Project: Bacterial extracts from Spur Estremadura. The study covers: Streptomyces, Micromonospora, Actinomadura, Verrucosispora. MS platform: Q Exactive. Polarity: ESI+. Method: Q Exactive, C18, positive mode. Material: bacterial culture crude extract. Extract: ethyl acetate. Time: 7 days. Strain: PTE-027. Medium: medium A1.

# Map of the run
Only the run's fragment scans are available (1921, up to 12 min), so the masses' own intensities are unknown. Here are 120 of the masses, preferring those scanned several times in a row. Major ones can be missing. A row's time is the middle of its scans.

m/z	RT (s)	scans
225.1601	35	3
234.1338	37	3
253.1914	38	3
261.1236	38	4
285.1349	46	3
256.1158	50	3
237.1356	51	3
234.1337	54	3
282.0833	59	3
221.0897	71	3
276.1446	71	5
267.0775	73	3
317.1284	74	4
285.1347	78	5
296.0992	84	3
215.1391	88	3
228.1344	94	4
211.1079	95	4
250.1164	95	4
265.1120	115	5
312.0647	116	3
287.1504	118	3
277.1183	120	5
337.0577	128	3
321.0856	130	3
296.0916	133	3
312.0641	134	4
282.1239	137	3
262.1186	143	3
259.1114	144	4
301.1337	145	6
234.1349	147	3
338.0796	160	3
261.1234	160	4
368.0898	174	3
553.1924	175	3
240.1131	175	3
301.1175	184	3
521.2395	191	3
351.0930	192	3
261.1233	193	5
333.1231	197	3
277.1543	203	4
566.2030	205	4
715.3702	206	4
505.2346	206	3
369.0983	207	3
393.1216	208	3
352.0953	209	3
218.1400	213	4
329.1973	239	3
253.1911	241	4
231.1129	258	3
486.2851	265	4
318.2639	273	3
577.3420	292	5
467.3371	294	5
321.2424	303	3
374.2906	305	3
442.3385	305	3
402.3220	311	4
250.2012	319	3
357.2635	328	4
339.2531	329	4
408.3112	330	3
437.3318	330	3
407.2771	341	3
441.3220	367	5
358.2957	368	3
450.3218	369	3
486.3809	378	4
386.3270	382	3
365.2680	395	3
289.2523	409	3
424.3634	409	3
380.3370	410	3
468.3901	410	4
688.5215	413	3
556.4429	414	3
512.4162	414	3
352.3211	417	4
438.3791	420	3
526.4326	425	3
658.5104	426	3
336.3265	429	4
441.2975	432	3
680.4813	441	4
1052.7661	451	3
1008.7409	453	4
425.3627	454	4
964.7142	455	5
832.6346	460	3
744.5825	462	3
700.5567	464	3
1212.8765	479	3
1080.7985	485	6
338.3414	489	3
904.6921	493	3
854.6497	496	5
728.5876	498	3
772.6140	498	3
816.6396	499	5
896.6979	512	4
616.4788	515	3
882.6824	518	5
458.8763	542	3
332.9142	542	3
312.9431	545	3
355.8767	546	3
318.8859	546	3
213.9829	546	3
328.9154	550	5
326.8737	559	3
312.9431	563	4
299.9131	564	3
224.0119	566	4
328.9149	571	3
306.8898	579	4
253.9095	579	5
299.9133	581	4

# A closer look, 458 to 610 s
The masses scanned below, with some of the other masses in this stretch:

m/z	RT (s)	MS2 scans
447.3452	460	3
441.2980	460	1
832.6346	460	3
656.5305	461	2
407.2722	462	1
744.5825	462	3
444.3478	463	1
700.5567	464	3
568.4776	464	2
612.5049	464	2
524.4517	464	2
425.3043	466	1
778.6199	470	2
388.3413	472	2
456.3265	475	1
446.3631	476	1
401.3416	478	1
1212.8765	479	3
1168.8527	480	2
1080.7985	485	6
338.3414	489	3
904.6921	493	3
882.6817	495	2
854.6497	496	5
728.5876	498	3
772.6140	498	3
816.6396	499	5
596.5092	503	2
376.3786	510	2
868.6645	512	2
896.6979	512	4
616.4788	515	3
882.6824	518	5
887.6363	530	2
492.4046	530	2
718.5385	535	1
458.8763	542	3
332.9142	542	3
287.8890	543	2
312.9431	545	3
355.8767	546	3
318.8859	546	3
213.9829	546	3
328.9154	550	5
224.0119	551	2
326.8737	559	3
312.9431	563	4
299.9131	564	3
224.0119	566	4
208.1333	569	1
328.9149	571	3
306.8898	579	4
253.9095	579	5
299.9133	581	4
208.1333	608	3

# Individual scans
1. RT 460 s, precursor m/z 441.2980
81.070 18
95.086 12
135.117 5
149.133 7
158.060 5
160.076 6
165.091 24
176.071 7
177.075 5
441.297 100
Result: Ion formula probably C26H42NaO4+. Confidence 0.51.
Peak formulas, by exact mass: m/z 441.297 precursor | m/z 165.091 C10H13O2+ | m/z 149.133 C11H17+ | m/z 135.117 C10H15+ | m/z 95.086 C7H11+ | m/z 81.070 C6H9+
Structure candidates for C26H42O4 [M+Na]+, most likely first: 44% 11'-Carboxy-alpha-chromanol, Cc1c(C)c2c(c(C)c1O)CCC(C)(CCCC(C)CCCC(C)CCC(=O)O)O2 | 56% not listed

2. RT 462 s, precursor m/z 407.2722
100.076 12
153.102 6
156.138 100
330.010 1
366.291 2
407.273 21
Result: Candidate ion formulas, none certain: C23H39N2O2S+ 0.78. Top candidate: [M+H]+ of C23H38N2O2S. Assuming C23H39N2O2S+: assigned ions: 156.138 C9H18NO+, 153.102 C8H13N2O+, 100.076 C5H10NO+.

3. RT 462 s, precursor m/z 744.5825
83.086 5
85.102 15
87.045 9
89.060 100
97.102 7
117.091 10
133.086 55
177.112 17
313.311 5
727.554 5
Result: Tentatively CCCCCCCCCCCCCCCCOCCOCCOCCOCCOCCOCCOCCOCCOCCOCCOCCO or a related isomer (C38H78O12, [M+NH4]+). Confidence 0.63.
Peak formulas, by exact mass: m/z 727.554 C38H79O12+ (NH3 lost) | m/z 313.311 C20H41O2+ | m/z 177.112 C8H17O4+ | m/z 133.086 C6H13O3+ | m/z 117.091 C6H13O2+ | m/z 97.102 C7H13+ | m/z 89.060 C4H9O2+ | m/z 87.045 C4H7O2+ | m/z 85.102 C6H13+ | m/z 83.086 C6H11+

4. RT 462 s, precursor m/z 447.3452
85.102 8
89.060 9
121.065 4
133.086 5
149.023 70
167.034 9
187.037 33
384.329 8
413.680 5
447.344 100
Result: The ion is C26H48NaO4+. Another ion of the same compound would help confirm this.

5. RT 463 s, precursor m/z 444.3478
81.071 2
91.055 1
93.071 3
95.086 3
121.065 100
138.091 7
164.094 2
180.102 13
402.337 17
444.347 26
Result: The ion is C28H46NO3+. Confidence 0.99.
Peak formulas, by exact mass: m/z 444.347 precursor | m/z 402.337 C26H44NO2+ (C2H2O lost) | m/z 180.102 C10H14NO2+ | m/z 138.091 C8H12NO+ | m/z 121.065 C8H9O+

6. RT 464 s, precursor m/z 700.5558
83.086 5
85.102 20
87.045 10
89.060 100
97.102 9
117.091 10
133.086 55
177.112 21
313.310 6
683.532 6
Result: Tentatively CCCCCCCCCCCCCCCCOCCOCCOCCOCCOCCOCCOCCOCCOCCOCCO or a related isomer (C36H74O11, [M+NH4]+). Confidence 0.50. Likely class: Organooxygen compounds.
Peak formulas, by exact mass: m/z 683.532 C36H75O11+ (NH3 lost) | m/z 313.310 C20H41O2+ | m/z 177.112 C8H17O4+ | m/z 133.086 C6H13O3+ | m/z 117.091 C6H13O2+ | m/z 97.102 C7H13+ | m/z 89.060 C4H9O2+ | m/z 87.045 C4H7O2+ | m/z 85.102 C6H13+ | m/z 83.086 C6H11+

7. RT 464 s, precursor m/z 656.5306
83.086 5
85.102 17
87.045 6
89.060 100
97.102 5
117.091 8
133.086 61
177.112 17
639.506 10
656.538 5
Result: Tentatively CCCCCCCCCCCCCCCCOCCOCCOCCOCCOCCOCCOCCOCCOCCO or a related isomer (C34H70O10, [M+NH4]+). Confidence 0.67. Likely class: Organooxygen compounds.
Peak formulas, by exact mass: m/z 656.538 precursor | m/z 639.506 C34H71O10+ (NH3 lost) | m/z 117.091 C6H13O2+ | m/z 97.102 C7H13+ | m/z 87.045 C4H7O2+ | m/z 85.102 C6H13+ | m/z 83.086 C6H11+

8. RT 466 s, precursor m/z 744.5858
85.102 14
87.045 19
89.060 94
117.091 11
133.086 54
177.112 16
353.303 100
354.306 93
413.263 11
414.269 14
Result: Ion formula probably C38H82NO12+. A better scan would help confirm this. Confidence 0.90.
Peak formulas, by exact mass: m/z 414.269 C18H40NO9+ | m/z 177.112 C8H17O4+ | m/z 133.086 C6H13O3+ | m/z 117.091 C6H13O2+ | m/z 89.060 C4H9O2+ | m/z 87.045 C4H7O2+ | m/z 85.102 C6H13+

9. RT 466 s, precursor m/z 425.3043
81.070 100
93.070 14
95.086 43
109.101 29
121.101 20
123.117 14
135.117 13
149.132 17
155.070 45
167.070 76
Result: The ion is C28H41O3+. Confidence 1.00. Likely class: Prenol lipids.
Peak formulas, by exact mass: m/z 167.070 C9H11O3+ | m/z 155.070 C8H11O3+ | m/z 149.132 C11H17+ | m/z 135.117 C10H15+ | m/z 123.117 C9H15+ | m/z 121.101 C9H13+ | m/z 109.101 C8H13+ | m/z 95.086 C7H11+ | m/z 93.070 C7H9+ | m/z 81.070 C6H9+
Structure candidates for C28H40O3 [M+H]+, most likely first: 26% COC1=CC(=O)C(C)=C(CC=C(C)CCC=C(C)CCC=C(C)CCC=C(C)C)C1=O | 74% not listed

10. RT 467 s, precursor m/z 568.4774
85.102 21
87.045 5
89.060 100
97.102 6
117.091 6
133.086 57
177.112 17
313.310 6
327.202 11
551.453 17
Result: Tentatively CCCCCCCCCCCCCCCCOCCOCCOCCOCCOCCOCCOCCO or a related isomer (C30H62O8, [M+NH4]+). Confidence 0.70.
Peak formulas, by exact mass: m/z 551.453 C30H63O8+ (NH3 lost) | m/z 327.202 C14H31O8+ | m/z 117.091 C6H13O2+ | m/z 97.102 C7H13+ | m/z 87.045 C4H7O2+ | m/z 85.102 C6H13+

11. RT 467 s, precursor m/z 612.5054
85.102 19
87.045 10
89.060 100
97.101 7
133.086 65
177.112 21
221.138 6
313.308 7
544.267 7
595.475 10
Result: Tentatively CCCCCCCCCCCCCCCCOCCOCCOCCOCCOCCOCCOCCOCCO or a related isomer (C32H66O9, [M+NH4]+). Confidence 0.54. Likely class: Organooxygen compounds.
Peak formulas, by exact mass: m/z 595.475 C32H67O9+ (NH3 lost) | m/z 97.101 C7H13+ | m/z 87.045 C4H7O2+ | m/z 85.102 C6H13+

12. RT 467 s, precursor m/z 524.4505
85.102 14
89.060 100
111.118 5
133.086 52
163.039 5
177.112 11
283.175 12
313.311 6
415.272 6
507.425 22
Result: Tentatively CCCCCCCCCCCCCCCCOCCOCCOCCOCCOCCOCCO or a related isomer (C28H58O7, [M+NH4]+). Confidence 0.56. Likely class: Organooxygen compounds.
Peak formulas, by exact mass: m/z 507.425 C28H59O7+ (NH3 lost) | m/z 283.175 C12H27O7+ | m/z 111.118 C8H15+ | m/z 85.102 C6H13+

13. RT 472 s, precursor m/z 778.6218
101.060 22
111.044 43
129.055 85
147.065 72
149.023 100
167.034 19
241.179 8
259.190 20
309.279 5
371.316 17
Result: Small ions: 129.055 C6H9O3+, 111.044 C6H7O2+, 101.060 C5H9O2+.

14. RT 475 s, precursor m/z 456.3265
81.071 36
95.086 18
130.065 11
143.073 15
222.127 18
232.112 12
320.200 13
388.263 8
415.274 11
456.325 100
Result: Candidate ion formulas, none certain: C32H42NO+ 0.81. Top candidate: [M+H]+ of C32H41NO. Assuming C32H42NO+: peaks explained: 388.263 C27H34NO+, 320.200 C22H26NO+, 232.112 C17H14N+, 222.127 C16H16N+, 130.065 C9H8N+, 95.086 C7H11+, 81.071 C6H9+. Mass differences fit C5H8 to 388.263.

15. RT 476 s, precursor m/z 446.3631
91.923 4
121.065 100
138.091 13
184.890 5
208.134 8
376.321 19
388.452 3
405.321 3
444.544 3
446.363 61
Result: Tentatively PABA-C21:0, CCCCCCCCCCCCCCCCCCCCC(=O)Nc1ccc(C(=O)O)cc1 or a related isomer (C28H47NO3, [M+H]+). Confidence 0.57.
Peak formulas, by exact mass: m/z 446.363 precursor | m/z 376.321 C24H42NO2+ (C4H6O lost) | m/z 208.134 C12H18NO2+ | m/z 138.091 C8H12NO+ | m/z 121.065 C8H9O+

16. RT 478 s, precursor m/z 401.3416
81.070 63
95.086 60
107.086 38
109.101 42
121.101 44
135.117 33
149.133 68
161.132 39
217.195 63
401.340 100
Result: The ion is C27H45O2+. Confidence 1.00. Likely class: Steroids and steroid derivatives.
Peak formulas, by exact mass: m/z 401.340 precursor | m/z 217.195 C16H25+ | m/z 161.132 C12H17+ | m/z 149.133 C11H17+ | m/z 135.117 C10H15+ | m/z 121.101 C9H13+ | m/z 109.101 C8H13+ | m/z 107.086 C8H11+ | m/z 95.086 C7H11+ | m/z 81.070 C6H9+

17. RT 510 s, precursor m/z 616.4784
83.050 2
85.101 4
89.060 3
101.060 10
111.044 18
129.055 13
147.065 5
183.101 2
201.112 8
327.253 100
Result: Ion C34H66NO8+, likely [M+NH4]+ of C34H62O8; structure open. Confidence 0.98.
Peak formulas, by exact mass: m/z 327.253 C19H35O4+ | m/z 201.112 C10H17O4+ | m/z 147.065 C6H11O4+ | m/z 129.055 C6H9O3+ | m/z 111.044 C6H7O2+ | m/z 101.060 C5H9O2+ | m/z 85.101 C6H13+

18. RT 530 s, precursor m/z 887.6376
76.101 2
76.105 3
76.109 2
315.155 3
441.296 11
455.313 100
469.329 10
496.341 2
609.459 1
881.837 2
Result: Ion formula probably C54H88NaO8+. Confidence 0.52.
Peak formulas, by exact mass: m/z 469.329 C28H46NaO4+ | m/z 455.313 C27H44NaO4+ | m/z 441.296 C26H42NaO4+

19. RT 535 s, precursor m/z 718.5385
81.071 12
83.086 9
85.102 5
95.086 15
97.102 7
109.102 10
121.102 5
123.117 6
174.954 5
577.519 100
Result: Fragments are those of a phosphatidylethanolamine. Mass fits PE 34:1, C39H76NO8P, as [M+H]+. Only the total of carbons and double bonds is known.
Peak formulas, by exact mass: m/z 577.519 C37H69O4+ | m/z 123.117 C9H15+ | m/z 121.102 C9H13+ | m/z 109.102 C8H13+ | m/z 97.102 C7H13+ | m/z 95.086 C7H11+ | m/z 83.086 C6H11+ | m/z 81.071 C6H9+

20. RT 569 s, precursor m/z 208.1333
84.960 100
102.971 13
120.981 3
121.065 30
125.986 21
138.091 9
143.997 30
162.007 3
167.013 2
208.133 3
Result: Ion formula probably C12H18NO2+. This spectrum alone may not be enough to confirm it. Much of the strong signal is not assigned to this ion.

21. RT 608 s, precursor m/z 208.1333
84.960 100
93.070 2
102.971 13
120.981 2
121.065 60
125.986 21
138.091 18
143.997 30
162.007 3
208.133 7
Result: The ion is C12H18NO2+. Much of the strong signal is not assigned to this ion.

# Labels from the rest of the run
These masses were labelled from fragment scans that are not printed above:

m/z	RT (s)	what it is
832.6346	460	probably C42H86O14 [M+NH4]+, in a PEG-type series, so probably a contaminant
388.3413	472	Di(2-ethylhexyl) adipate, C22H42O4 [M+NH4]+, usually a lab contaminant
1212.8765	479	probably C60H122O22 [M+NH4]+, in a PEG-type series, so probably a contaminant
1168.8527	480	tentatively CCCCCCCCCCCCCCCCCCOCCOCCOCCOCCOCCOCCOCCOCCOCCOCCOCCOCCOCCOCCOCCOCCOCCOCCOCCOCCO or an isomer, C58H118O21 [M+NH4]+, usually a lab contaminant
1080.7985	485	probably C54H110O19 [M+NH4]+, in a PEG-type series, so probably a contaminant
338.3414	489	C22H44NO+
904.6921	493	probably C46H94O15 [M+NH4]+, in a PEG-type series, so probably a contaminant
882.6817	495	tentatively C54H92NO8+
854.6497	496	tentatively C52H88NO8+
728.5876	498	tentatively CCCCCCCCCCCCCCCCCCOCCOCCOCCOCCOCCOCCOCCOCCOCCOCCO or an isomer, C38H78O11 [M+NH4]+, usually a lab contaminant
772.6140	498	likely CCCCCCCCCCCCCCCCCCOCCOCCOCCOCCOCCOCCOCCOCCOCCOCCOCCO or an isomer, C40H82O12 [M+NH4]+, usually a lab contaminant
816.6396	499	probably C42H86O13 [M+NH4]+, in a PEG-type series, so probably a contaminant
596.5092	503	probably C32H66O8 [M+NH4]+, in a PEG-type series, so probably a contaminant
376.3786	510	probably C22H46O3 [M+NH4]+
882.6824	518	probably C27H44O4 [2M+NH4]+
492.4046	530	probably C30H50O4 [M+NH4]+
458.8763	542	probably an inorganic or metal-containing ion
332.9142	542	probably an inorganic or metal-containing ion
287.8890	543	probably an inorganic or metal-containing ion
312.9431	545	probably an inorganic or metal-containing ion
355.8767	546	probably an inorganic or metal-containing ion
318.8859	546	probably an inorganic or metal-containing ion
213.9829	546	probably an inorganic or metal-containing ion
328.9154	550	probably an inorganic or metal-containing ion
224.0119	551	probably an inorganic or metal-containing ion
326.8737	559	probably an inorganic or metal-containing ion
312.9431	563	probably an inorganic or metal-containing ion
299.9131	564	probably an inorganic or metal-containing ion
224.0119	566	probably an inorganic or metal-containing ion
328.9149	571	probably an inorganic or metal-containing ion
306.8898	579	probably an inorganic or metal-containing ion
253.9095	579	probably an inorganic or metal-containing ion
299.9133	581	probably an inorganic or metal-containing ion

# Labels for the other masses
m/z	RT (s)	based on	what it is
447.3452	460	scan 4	probably C26H48NaO4+
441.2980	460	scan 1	tentatively C26H42NaO4+
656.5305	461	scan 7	tentatively CCCCCCCCCCCCCCCCOCCOCCOCCOCCOCCOCCOCCOCCOCCO or an isomer, C34H70O10 [M+NH4]+, usually a lab contaminant
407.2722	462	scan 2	unknown
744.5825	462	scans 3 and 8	tentatively CCCCCCCCCCCCCCCCOCCOCCOCCOCCOCCOCCOCCOCCOCCOCCOCCO or an isomer, C38H78O12 [M+NH4]+, usually a lab contaminant
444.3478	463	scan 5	C28H46NO3+
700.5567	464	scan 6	tentatively CCCCCCCCCCCCCCCCOCCOCCOCCOCCOCCOCCOCCOCCOCCOCCO or an isomer, C36H74O11 [M+NH4]+, usually a lab contaminant
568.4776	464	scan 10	tentatively CCCCCCCCCCCCCCCCOCCOCCOCCOCCOCCOCCOCCO or an isomer, C30H62O8 [M+NH4]+, usually a lab contaminant
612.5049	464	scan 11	tentatively CCCCCCCCCCCCCCCCOCCOCCOCCOCCOCCOCCOCCOCCO or an isomer, C32H66O9 [M+NH4]+, usually a lab contaminant
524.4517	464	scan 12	tentatively CCCCCCCCCCCCCCCCOCCOCCOCCOCCOCCOCCO or an isomer, C28H58O7 [M+NH4]+, usually a lab contaminant
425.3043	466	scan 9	C28H41O3+
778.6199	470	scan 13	unknown
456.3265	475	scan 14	unknown
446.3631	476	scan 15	tentatively PABA-C21:0 or an isomer, C28H47NO3 [M+H]+
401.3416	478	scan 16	C27H45O2+
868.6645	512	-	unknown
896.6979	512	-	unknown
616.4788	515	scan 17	probably C34H62O8 [M+NH4]+
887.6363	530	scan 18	tentatively C54H88NaO8+
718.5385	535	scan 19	PE 34:1, C39H76NO8P [M+H]+
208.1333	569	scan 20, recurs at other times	tentatively C12H18NO2+ (the spectrum may be mixed) (perhaps background, or a peak's tail)
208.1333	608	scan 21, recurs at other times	probably C12H18NO2+ (the spectrum may be mixed) (perhaps background, or a peak's tail)